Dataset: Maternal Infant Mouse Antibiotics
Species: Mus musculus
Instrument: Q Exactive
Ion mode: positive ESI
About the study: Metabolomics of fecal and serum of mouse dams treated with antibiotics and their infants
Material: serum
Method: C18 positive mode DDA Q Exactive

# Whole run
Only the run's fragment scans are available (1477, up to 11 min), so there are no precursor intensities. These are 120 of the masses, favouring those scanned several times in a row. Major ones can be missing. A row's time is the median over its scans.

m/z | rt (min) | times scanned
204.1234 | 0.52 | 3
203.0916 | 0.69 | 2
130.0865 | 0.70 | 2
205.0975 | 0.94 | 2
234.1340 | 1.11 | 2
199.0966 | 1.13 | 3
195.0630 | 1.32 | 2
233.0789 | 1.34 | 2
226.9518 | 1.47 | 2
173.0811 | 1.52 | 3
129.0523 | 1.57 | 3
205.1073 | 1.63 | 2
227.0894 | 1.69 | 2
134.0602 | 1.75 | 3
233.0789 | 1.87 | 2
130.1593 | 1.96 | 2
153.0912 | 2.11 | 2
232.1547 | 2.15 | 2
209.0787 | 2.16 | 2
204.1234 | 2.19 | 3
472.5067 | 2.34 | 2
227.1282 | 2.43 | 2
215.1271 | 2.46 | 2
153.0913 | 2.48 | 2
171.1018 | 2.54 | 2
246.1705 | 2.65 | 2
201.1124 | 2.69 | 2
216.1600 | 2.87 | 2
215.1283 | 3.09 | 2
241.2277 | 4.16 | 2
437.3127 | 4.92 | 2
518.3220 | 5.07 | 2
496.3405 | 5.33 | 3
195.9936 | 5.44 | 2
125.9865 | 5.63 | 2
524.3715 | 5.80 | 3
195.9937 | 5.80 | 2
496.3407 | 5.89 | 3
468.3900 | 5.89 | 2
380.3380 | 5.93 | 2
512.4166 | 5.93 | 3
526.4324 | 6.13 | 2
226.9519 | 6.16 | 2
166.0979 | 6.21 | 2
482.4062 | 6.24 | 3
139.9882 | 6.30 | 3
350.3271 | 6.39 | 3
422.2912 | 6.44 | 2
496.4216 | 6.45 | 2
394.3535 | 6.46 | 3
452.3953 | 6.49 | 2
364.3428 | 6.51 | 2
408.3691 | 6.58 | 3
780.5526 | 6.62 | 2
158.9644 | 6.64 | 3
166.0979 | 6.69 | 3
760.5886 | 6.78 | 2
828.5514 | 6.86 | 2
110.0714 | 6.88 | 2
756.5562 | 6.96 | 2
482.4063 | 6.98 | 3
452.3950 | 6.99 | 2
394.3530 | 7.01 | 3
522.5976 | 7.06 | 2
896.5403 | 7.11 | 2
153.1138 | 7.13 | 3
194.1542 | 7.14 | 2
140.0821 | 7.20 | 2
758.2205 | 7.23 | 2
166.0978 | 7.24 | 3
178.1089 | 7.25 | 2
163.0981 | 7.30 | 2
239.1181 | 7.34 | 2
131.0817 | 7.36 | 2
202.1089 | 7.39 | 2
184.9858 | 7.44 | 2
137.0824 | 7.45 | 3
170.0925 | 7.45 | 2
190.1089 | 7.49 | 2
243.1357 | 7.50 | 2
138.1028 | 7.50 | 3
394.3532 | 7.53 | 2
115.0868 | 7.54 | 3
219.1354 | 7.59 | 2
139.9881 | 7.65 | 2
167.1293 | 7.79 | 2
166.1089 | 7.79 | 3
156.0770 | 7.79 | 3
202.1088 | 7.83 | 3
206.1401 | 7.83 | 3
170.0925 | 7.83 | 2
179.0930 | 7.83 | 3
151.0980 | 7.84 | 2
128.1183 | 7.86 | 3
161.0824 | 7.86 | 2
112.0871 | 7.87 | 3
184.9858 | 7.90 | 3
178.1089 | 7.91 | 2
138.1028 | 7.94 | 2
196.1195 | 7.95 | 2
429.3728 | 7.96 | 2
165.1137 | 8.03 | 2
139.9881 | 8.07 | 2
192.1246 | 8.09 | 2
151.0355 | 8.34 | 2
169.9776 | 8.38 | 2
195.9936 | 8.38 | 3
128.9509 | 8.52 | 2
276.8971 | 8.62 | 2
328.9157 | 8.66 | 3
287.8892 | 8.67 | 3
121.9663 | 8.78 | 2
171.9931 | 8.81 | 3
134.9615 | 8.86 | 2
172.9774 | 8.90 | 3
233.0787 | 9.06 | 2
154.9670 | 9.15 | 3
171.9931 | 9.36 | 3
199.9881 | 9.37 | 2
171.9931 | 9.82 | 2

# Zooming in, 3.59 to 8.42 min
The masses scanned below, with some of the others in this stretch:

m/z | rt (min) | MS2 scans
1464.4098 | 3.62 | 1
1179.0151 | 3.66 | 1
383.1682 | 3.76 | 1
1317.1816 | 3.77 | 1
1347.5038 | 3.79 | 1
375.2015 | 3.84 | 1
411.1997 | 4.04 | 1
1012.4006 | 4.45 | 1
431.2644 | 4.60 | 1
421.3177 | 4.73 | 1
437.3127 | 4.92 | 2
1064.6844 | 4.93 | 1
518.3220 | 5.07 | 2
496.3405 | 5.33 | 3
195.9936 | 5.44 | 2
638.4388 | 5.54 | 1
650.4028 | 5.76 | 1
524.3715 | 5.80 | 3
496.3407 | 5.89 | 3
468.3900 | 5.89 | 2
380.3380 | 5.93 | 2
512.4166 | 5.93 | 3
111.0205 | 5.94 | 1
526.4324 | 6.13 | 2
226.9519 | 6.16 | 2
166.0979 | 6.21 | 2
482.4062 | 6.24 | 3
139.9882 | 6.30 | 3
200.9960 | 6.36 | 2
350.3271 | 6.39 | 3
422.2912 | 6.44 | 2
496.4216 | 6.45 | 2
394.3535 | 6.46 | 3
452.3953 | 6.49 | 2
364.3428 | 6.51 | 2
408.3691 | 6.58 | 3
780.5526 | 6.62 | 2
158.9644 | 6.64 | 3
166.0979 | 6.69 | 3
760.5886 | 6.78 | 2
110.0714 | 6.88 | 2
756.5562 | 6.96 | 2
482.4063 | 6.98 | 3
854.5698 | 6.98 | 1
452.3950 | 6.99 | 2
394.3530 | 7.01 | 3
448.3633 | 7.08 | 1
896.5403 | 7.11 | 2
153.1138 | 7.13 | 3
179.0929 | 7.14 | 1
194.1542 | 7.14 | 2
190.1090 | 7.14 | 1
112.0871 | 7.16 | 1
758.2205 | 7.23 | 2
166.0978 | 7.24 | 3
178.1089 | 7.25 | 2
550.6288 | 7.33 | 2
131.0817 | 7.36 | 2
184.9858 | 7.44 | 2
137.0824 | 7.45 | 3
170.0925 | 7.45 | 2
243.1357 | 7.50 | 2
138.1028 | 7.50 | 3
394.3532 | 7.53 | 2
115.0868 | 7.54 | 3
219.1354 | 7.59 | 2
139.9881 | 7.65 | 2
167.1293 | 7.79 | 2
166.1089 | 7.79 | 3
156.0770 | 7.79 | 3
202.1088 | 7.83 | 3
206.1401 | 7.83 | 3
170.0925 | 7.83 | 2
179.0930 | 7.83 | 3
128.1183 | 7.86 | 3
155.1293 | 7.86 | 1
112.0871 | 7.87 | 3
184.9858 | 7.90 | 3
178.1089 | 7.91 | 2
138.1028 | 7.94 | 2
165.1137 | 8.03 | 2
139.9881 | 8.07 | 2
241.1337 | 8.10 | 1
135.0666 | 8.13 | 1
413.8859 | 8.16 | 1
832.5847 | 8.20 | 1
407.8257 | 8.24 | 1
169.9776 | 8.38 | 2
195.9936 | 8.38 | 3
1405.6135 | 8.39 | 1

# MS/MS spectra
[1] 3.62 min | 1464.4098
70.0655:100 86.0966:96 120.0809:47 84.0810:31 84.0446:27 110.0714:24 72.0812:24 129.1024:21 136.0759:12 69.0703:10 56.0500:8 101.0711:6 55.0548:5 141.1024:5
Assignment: Fragments with one fitting formula: 141.1024 C7H13N2O+, 136.0759 C8H10NO+, 129.1024 C6H13N2O+, 120.0809 C8H10N+, 110.0714 C5H8N3+, 101.0711 C4H9N2O+, 86.0966 C5H12N+, 84.0810 C5H10N+, 84.0446 C4H6NO+, 72.0812 C4H10N+, 70.0655 C4H8N+, 69.0703 C5H9+, 56.0500 C3H6N+, 55.0548 C4H7+. Commonly read as 120.0809 (phenylalanine immonium), 110.0714 (histidine immonium), 86.0966 (leucine or isoleucine immonium), though other structures fit.

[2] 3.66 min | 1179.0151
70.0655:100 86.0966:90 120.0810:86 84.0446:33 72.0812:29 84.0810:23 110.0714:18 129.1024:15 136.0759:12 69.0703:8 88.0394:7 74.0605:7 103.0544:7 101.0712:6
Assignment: Fragments with one fitting formula: 136.0759 C8H10NO+, 129.1024 C6H13N2O+, 120.0810 C8H10N+, 110.0714 C5H8N3+, 103.0544 C8H7+, 101.0712 C4H9N2O+, 88.0394 C3H6NO2+, 86.0966 C5H12N+, 84.0810 C5H10N+, 84.0446 C4H6NO+, 74.0605 C3H8NO+, 72.0812 C4H10N+, 70.0655 C4H8N+, 69.0703 C5H9+. Commonly read as 120.0810 (phenylalanine immonium), 110.0714 (histidine immonium), 86.0966 (leucine or isoleucine immonium), though other structures fit.

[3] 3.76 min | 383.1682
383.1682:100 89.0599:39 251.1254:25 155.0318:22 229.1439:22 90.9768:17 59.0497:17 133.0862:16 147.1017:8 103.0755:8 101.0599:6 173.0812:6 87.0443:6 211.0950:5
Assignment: C17H28NaO8+; most likely C17H28O8 as [M+Na]+. No structure assigned. Likely class: Carboxylic acids and derivatives.
Fragment ions:
- 383.1682 = precursor
- 251.1254 = C12H20NaO4+ (C5H8O4 lost)
- 229.1439 = C12H21O4+ (C5H7NaO4 lost)
- 211.0950 = C9H16NaO4+ (C8H12O4 lost)
- 173.0812 = C8H13O4+
- 155.0318 = C5H8NaO4+
- 147.1017 = C7H15O3+
- 133.0862 = C6H13O3+
- 103.0755 = C5H11O2+
- 101.0599 = C5H9O2+
- 89.0599 = C4H9O2+
- 87.0443 = C4H7O2+
- 59.0497 = C3H7O+

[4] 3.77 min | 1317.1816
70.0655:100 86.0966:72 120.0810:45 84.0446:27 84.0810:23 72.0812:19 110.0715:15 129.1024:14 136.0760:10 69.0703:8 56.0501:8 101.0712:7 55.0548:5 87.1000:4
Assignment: Fragments with one fitting formula: 136.0760 C8H10NO+, 129.1024 C6H13N2O+, 120.0810 C8H10N+, 110.0715 C5H8N3+, 101.0712 C4H9N2O+, 86.0966 C5H12N+, 84.0810 C5H10N+, 84.0446 C4H6NO+, 72.0812 C4H10N+, 70.0655 C4H8N+, 69.0703 C5H9+, 56.0501 C3H6N+. Commonly read as 120.0810 (phenylalanine immonium), 86.0966 (leucine or isoleucine immonium), 84.0810 (lysine or pipecolate immonium), though other structures fit.

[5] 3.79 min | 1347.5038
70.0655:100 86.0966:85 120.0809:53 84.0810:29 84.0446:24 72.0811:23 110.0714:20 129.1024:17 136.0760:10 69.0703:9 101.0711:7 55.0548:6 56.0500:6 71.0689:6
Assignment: Fragments with one fitting formula: 136.0760 C8H10NO+, 129.1024 C6H13N2O+, 120.0809 C8H10N+, 110.0714 C5H8N3+, 101.0711 C4H9N2O+, 86.0966 C5H12N+, 84.0810 C5H10N+, 84.0446 C4H6NO+, 72.0811 C4H10N+, 70.0655 C4H8N+, 69.0703 C5H9+, 56.0500 C3H6N+, 55.0548 C4H7+. Commonly read as 120.0809 (phenylalanine immonium), 110.0714 (histidine immonium), 86.0966 (leucine or isoleucine immonium), though other structures fit.

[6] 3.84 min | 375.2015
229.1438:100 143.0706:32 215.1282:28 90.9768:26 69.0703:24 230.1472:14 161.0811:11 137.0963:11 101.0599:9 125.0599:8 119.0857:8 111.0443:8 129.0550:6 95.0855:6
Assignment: C18H31O8+; most likely C18H30O8 as [M+H]+. No structure assigned. Likely class: Carboxylic acids and derivatives.
Fragment ions:
- 229.1438 = C12H21O4+ (C6H10O4 lost)
- 215.1282 = C11H19O4+ (C7H12O4 lost)
- 161.0811 = C7H13O4+
- 143.0706 = C7H11O3+
- 137.0963 = C9H13O+
- 129.0550 = C6H9O3+
- 125.0599 = C7H9O2+
- 119.0857 = C9H11+
- 111.0443 = C6H7O2+
- 101.0599 = C5H9O2+
- 95.0855 = C7H11+
- 69.0703 = C5H9+
Ranked candidates for C18H30O8 [M+H]+:
- CC(C)(COC(=O)CCCCCC(=O)O)COC(=O)CCCCC(=O)O (in silico) (17%)
- other (83%)

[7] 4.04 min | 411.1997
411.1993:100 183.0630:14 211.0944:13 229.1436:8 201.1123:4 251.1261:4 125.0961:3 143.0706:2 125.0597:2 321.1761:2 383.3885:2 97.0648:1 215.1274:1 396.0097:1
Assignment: C19H32NaO8+; most likely C19H32O8 as [M+Na]+. No structure assigned.
Fragment ions:
- 411.1993 = precursor
- 251.1261 = C12H20NaO4+ (C7H12O4 lost)
- 229.1436 = C12H21O4+ (C7H11NaO4 lost)
- 215.1274 = C11H19O4+ (C8H13NaO4 lost)
- 211.0944 = C9H16NaO4+
- 201.1123 = C10H17O4+
- 183.0630 = C7H12NaO4+
- 143.0706 = C7H11O3+
- 125.0961 = C8H13O+
- 125.0597 = C7H9O2+
- 97.0648 = C6H9O+

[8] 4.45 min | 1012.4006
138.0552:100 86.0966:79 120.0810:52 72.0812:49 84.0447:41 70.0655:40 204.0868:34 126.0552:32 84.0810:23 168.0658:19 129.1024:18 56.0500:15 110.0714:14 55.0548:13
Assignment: Fragments with one fitting formula: 168.0658 C8H10NO3+, 138.0552 C7H8NO2+, 129.1024 C6H13N2O+, 126.0552 C6H8NO2+, 120.0810 C8H10N+, 110.0714 C5H8N3+, 86.0966 C5H12N+, 84.0810 C5H10N+, 84.0447 C4H6NO+, 72.0812 C4H10N+, 70.0655 C4H8N+, 56.0500 C3H6N+, 55.0548 C4H7+. Commonly read as 120.0810 (phenylalanine immonium), 86.0966 (leucine or isoleucine immonium), 84.0810 (lysine or pipecolate immonium), though other structures fit.

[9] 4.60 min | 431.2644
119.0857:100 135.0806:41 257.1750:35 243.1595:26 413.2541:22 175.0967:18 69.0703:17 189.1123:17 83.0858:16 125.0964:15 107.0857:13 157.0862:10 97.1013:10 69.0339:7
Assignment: C22H39O8+; most likely C22H38O8 as [M+H]+. No structure assigned.
Fragment ions:
- 413.2541 = C22H37O7+ (H2O lost)
- 257.1750 = C14H25O4+ (C8H14O4 lost)
- 243.1595 = C13H23O4+ (C9H16O4 lost)
- 189.1123 = C9H17O4+
- 175.0967 = C8H15O4+
- 157.0862 = C8H13O3+
- 135.0806 = C9H11O+
- 125.0964 = C8H13O+
- 119.0857 = C9H11+
- 107.0857 = C8H11+
- 97.1013 = C7H13+
- 83.0858 = C6H11+
- 69.0703 = C5H9+
- 69.0339 = C4H5O+

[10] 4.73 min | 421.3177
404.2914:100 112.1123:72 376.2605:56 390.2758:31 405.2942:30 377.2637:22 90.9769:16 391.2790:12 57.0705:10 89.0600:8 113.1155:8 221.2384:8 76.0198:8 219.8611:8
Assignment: Ion formula C23H41N4O3+; adduct and structure open.
Fragment ions:
- 404.2914 = C23H38N3O3+ (NH3 lost)
- 390.2758 = C22H36N3O3+ (CH5N lost)
- 376.2605 = C21H34N3O3+ (C2H7N lost)
- 112.1123 = C7H14N+
- 57.0705 = C4H9+

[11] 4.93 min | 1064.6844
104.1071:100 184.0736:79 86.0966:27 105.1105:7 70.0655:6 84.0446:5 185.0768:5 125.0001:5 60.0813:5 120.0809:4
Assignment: Fragments with one fitting formula: 104.1071 C5H14NO+, 86.0966 C5H12N+, 84.0446 C4H6NO+, 70.0655 C4H8N+. Commonly read as 104.1071 (choline), though other structures fit.

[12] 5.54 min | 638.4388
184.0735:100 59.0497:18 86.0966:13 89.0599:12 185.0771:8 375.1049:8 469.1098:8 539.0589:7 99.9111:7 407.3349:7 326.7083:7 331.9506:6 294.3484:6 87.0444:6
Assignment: Fragments with one fitting formula: 89.0599 C4H9O2+, 87.0444 C4H7O2+, 86.0966 C5H12N+, 59.0497 C3H7O+.

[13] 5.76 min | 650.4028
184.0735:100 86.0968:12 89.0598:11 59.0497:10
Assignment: Probably PC 24:2;O2, C32H61NO10P, as [M]+.
Fragment ions:
- 184.0735 = C5H15NO4P+
- 89.0598 = C4H9O2+
- 86.0968 = C5H12N+
- 59.0497 = C3H7O+

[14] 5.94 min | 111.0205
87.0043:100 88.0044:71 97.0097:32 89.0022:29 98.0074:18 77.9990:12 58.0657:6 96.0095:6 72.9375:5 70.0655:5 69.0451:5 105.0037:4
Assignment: Unassigned.

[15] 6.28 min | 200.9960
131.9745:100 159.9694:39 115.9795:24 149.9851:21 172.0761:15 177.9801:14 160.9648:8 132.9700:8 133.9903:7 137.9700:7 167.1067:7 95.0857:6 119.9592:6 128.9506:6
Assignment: Likely inorganic or metal-containing ion.

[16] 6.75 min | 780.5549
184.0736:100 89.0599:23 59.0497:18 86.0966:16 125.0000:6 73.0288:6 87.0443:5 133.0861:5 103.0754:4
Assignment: Ion formula C44H79NO8P+; adduct and structure open. Likely class: Glycerophospholipids.
Fragment ions:
- 184.0736 = C5H15NO4P+
- 125.0000 = C2H6O4P+
- 103.0754 = C5H11O2+
- 87.0443 = C4H7O2+
- 86.0966 = C5H12N+
- 73.0288 = C3H5O2+
- 59.0497 = C3H7O+

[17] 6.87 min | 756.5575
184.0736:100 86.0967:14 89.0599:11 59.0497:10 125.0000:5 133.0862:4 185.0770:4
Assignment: Lipid: PC 34:3 (C42H78NO8P, [M+H]+).
Fragment ions:
- 184.0736 = C5H15NO4P+
- 125.0000 = C2H6O4P+
- 86.0967 = C5H12N+
- 59.0497 = C3H7O+

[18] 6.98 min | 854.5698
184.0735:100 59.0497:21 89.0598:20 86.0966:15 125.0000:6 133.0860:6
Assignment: Level 3: PC 42:10 | C50H80NO8P | [M+H]+. Sum composition; the individual chains are not resolved.
Fragment ions:
- 184.0735 = C5H15NO4P+
- 125.0000 = C2H6O4P+
- 86.0966 = C5H12N+
- 59.0497 = C3H7O+

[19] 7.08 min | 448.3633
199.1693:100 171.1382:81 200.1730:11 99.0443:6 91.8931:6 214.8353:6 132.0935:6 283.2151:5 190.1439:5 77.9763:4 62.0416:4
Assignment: C24H50NO6+; most likely C24H46O6 as [M+NH4]+. No structure assigned. Likely class: Fatty Acyls.
Fragment ions:
- 199.1693 = C12H23O2+
- 190.1439 = C9H20NO3+
- 171.1382 = C10H19O2+
- 99.0443 = C5H7O2+
Ranked candidates for C24H46O6 [M+NH4]+:
- 2-[2-[2-(2-ethylhexanoyloxy)ethoxy]ethoxy]ethyl decanoate, CCCCCCCCCC(=O)OCCOCCOCCOC(=O)C(CC)CCCC (13%)
- 2-[2-(2-octanoyloxyethoxy)ethoxy]ethyl decanoate, CCCCCCCCCC(=O)OCCOCCOCCOC(=O)CCCCCCC (11%)
- other (76%)

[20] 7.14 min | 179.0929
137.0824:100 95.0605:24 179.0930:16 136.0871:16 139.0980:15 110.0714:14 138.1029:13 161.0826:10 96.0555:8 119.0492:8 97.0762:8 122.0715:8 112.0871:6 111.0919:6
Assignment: Ion formula C8H11N4O+; adduct and structure open.
Fragment ions:
- 179.0930 = precursor
- 161.0826 = C8H9N4+ (H2O lost)
- 137.0824 = C6H9N4+ (C2H2O lost)
- 136.0871 = C7H10N3+ (HNCO lost)
- 122.0715 = C6H8N3+ (C2H3NO lost)
- 112.0871 = C5H10N3+ (C3HNO lost)
- 111.0919 = C6H11N2+ (C2N2O lost)
- 110.0714 = C5H8N3+ (C3H3NO lost)
- 97.0762 = C5H9N2+ (C3H2N2O lost)
- 96.0555 = C4H6N3+ (C4H5NO lost)
- 95.0605 = C5H7N2+ (C3H4N2O lost)

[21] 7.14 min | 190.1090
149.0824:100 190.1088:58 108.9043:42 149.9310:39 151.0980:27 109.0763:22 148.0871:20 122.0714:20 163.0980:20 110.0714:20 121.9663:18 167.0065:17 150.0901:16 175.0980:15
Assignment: Ion formula C9H12N5+; adduct and structure open.
Fragment ions:
- 190.1088 = precursor
- 163.0980 = C8H11N4+ (HCN lost)
- 151.0980 = C7H11N4+ (C2HN lost)
- 150.0901 = C7H10N4+•
- 149.0824 = C7H9N4+ (C2H3N lost)
- 148.0871 = C8H10N3+ (CH2N2 lost)
- 122.0714 = C6H8N3+ (C3H4N2 lost)
- 110.0714 = C5H8N3+ (C4H4N2 lost)
- 109.0763 = C6H9N2+ (C3H3N3 lost)

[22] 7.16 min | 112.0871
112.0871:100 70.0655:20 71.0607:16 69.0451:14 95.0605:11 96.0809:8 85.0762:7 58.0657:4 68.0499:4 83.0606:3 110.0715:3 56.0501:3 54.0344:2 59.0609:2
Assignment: Ion formula C5H10N3+; adduct and structure open.
Fragment ions:
- 112.0871 = precursor
- 95.0605 = C5H7N2+ (NH3 lost)
- 85.0762 = C4H9N2+ (HCN lost)
- 83.0606 = C4H7N2+ (CH3N lost)
- 71.0607 = C3H7N2+ (C2H3N lost)
- 70.0655 = C4H8N+ (CH2N2 lost)
- 69.0451 = C3H5N2+ (C2H5N lost)
- 68.0499 = C4H6N+ (CH4N2 lost)
- 59.0609 = C2H7N2+ (C3H3N lost)
- 58.0657 = C3H8N+ (C2H2N2 lost)
- 56.0501 = C3H6N+ (C2H4N2 lost)
- 54.0344 = C3H4N+ (C2H6N2 lost)

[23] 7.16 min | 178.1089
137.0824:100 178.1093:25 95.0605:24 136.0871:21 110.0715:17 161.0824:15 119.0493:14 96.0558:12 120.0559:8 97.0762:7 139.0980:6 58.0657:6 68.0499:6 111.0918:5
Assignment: Ion formula C8H12N5+; adduct and structure open.
Fragment ions:
- 178.1093 = precursor
- 161.0824 = C8H9N4+ (NH3 lost)
- 139.0980 = C6H11N4+ (C2HN lost)
- 137.0824 = C6H9N4+ (C2H3N lost)
- 136.0871 = C7H10N3+ (CH2N2 lost)
- 120.0559 = C6H6N3+ (C2H6N2 lost)
- 111.0918 = C6H11N2+ (C2HN3 lost)
- 110.0715 = C5H8N3+ (C3H4N2 lost)
- 97.0762 = C5H9N2+ (C3H3N3 lost)
- 96.0558 = C4H6N3+ (C4H6N2 lost)
- 95.0605 = C5H7N2+ (C3H5N3 lost)
- 68.0499 = C4H6N+ (C4H6N4 lost)
- 58.0657 = C3H8N+ (C5H4N4 lost)

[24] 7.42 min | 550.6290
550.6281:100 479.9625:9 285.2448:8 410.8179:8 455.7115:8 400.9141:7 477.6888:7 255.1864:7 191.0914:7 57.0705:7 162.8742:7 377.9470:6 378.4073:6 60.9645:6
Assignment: Best ion formula, uncertain: C38H80N+.

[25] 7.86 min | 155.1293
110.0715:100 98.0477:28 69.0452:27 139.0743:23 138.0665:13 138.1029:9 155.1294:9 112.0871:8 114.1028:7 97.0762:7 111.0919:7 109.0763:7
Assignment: Ion formula C7H15N4+; adduct and structure open.
Fragment ions:
- 155.1294 = precursor
- 138.1029 = C7H12N3+ (NH3 lost)
- 114.1028 = C5H12N3+ (C2H3N lost)
- 112.0871 = C5H10N3+ (C2H5N lost)
- 111.0919 = C6H11N2+ (CH4N2 lost)
- 110.0715 = C5H8N3+ (C2H7N lost)
- 109.0763 = C6H9N2+ (CH6N2 lost)
- 97.0762 = C5H9N2+ (C2H6N2 lost)
- 69.0452 = C3H5N2+ (C4H10N2 lost)

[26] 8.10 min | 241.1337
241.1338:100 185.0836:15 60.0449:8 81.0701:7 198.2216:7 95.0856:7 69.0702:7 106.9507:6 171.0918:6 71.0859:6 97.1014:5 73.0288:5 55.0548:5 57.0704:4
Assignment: Best ion formula, uncertain: C15H17N2O+. This scan alone may not settle the call.
Fragment ions:
- 241.1338 = precursor
- 185.0836 = C12H11NO+•
- 171.0918 = C11H11N2+ (C4H6O lost)
- 97.1014 = C7H13+ (C8H4N2O lost)
- 95.0856 = C7H11+ (C8H6N2O lost)
- 81.0701 = C6H9+ (C9H8N2O lost)
- 71.0859 = C5H11+ (C10H6N2O lost)
- 69.0702 = C5H9+ (C10H8N2O lost)
- 60.0449 = C2H6NO+ (C13H11N lost)
- 57.0704 = C4H9+ (C11H8N2O lost)
- 55.0548 = C4H7+ (C11H10N2O lost)

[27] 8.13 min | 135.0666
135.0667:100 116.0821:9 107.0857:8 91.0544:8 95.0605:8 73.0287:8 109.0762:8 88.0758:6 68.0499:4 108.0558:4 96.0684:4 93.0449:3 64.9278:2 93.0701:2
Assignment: Best ion formula, uncertain: C6H7N4+. Possibly formed in the source.

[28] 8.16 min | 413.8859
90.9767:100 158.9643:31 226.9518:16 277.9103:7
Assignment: Likely inorganic or metal-containing ion.

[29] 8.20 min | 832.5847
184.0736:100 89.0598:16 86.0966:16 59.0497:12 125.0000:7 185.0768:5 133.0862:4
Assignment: Lipid: PC 40:7 (C48H82NO8P, [M+H]+).
Fragment ions:
- 184.0736 = C5H15NO4P+
- 125.0000 = C2H6O4P+
- 86.0966 = C5H12N+
- 59.0497 = C3H7O+

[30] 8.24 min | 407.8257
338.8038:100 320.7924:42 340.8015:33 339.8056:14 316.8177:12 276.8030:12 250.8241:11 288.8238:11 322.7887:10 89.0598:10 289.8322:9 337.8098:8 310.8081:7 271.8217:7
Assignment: Likely inorganic or metal-containing ion.

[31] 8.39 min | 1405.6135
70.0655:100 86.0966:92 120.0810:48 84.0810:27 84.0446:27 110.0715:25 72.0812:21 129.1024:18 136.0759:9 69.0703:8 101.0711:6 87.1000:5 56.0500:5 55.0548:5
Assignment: Fragments with one fitting formula: 136.0759 C8H10NO+, 129.1024 C6H13N2O+, 120.0810 C8H10N+, 110.0715 C5H8N3+, 101.0711 C4H9N2O+, 86.0966 C5H12N+, 84.0810 C5H10N+, 84.0446 C4H6NO+, 72.0812 C4H10N+, 70.0655 C4H8N+, 69.0703 C5H9+. Commonly read as 120.0810 (phenylalanine immonium), 110.0715 (histidine immonium), 86.0966 (leucine or isoleucine immonium), though other structures fit.

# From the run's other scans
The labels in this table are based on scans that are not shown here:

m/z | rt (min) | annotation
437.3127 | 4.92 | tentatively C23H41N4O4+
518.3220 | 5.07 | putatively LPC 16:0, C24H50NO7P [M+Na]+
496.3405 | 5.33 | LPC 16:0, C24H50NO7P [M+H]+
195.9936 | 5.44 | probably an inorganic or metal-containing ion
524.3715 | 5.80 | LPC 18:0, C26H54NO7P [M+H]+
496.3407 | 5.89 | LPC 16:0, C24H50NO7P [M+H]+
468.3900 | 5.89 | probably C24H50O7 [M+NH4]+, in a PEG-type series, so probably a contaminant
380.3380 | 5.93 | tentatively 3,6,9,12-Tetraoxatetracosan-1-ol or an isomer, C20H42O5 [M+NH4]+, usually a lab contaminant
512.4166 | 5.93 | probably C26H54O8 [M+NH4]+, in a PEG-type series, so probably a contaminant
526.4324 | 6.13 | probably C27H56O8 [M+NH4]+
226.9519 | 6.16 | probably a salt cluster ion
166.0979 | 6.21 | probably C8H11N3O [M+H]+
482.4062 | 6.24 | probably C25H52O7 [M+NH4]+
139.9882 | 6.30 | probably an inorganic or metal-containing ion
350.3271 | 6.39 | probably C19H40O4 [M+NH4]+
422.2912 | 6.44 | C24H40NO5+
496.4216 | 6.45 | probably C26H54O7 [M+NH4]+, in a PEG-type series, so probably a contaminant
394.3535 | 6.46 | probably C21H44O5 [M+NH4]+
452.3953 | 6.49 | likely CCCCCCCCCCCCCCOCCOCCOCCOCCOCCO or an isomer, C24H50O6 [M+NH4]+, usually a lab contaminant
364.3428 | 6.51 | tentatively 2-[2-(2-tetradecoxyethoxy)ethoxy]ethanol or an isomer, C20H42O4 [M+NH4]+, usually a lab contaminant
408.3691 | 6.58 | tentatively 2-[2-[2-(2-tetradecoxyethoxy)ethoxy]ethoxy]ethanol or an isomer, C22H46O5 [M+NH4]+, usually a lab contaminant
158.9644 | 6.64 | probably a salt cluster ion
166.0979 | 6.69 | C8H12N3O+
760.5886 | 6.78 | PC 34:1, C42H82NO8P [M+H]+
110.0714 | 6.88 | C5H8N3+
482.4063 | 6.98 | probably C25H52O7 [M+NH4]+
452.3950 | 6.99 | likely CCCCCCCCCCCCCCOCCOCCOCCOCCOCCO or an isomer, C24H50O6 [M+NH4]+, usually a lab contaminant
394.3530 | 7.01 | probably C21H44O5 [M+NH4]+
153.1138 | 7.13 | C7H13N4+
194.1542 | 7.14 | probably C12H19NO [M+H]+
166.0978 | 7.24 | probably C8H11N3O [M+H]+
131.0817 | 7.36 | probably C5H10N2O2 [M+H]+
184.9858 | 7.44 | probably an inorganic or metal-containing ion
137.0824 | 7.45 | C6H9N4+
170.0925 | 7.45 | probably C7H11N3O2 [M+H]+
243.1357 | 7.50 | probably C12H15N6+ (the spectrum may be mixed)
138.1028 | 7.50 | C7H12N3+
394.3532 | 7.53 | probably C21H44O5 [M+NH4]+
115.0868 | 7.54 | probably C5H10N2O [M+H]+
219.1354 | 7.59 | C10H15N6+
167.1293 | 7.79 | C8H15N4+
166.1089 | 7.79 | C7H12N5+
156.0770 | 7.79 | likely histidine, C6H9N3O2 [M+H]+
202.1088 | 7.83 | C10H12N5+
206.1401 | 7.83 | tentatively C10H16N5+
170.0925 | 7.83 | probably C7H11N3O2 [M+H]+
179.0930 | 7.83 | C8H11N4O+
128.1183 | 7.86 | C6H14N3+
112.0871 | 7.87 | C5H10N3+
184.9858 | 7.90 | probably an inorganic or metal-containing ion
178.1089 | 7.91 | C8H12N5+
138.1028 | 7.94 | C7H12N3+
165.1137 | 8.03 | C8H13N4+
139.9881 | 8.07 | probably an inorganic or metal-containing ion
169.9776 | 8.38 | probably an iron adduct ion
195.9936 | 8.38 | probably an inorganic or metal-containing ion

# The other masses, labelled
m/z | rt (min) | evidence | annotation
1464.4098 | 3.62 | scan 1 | no label
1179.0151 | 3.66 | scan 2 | no label
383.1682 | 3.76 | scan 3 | probably C17H28O8 [M+Na]+
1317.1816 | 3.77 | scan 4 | no label
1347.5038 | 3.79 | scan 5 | no label
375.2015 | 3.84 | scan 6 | probably C18H30O8 [M+H]+
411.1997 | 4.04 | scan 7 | probably C19H32O8 [M+Na]+
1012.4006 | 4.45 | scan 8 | no label
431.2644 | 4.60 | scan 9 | probably C22H38O8 [M+H]+
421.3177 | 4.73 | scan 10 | C23H41N4O3+
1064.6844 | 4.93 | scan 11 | no label
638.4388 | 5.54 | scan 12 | no label
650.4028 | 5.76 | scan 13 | likely PC 24:2;O2, C32H61NO10P [M]+
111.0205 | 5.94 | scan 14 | no label
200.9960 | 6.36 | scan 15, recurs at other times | probably an inorganic or metal-containing ion (perhaps background, or a peak's tail)
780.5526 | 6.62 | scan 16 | C44H79NO8P+
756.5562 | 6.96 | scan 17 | PC 34:3, C42H78NO8P [M+H]+
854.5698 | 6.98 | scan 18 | PC 42:10, C50H80NO8P [M+H]+
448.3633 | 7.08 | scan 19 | probably C24H46O6 [M+NH4]+
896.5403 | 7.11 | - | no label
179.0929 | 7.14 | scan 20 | C8H11N4O+
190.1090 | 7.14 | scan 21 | C9H12N5+
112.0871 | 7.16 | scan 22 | C5H10N3+
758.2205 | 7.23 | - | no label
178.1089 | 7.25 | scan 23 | C8H12N5+
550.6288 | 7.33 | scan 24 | tentatively C38H80N+
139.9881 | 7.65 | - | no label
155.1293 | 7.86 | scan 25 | C7H15N4+
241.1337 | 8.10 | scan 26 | tentatively C15H17N2O+
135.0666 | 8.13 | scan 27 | tentatively C6H7N4+
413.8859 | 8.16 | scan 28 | probably an inorganic or metal-containing ion
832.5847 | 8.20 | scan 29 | PC 40:7, C48H82NO8P [M+H]+
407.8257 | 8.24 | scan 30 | probably an inorganic or metal-containing ion
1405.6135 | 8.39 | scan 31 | no label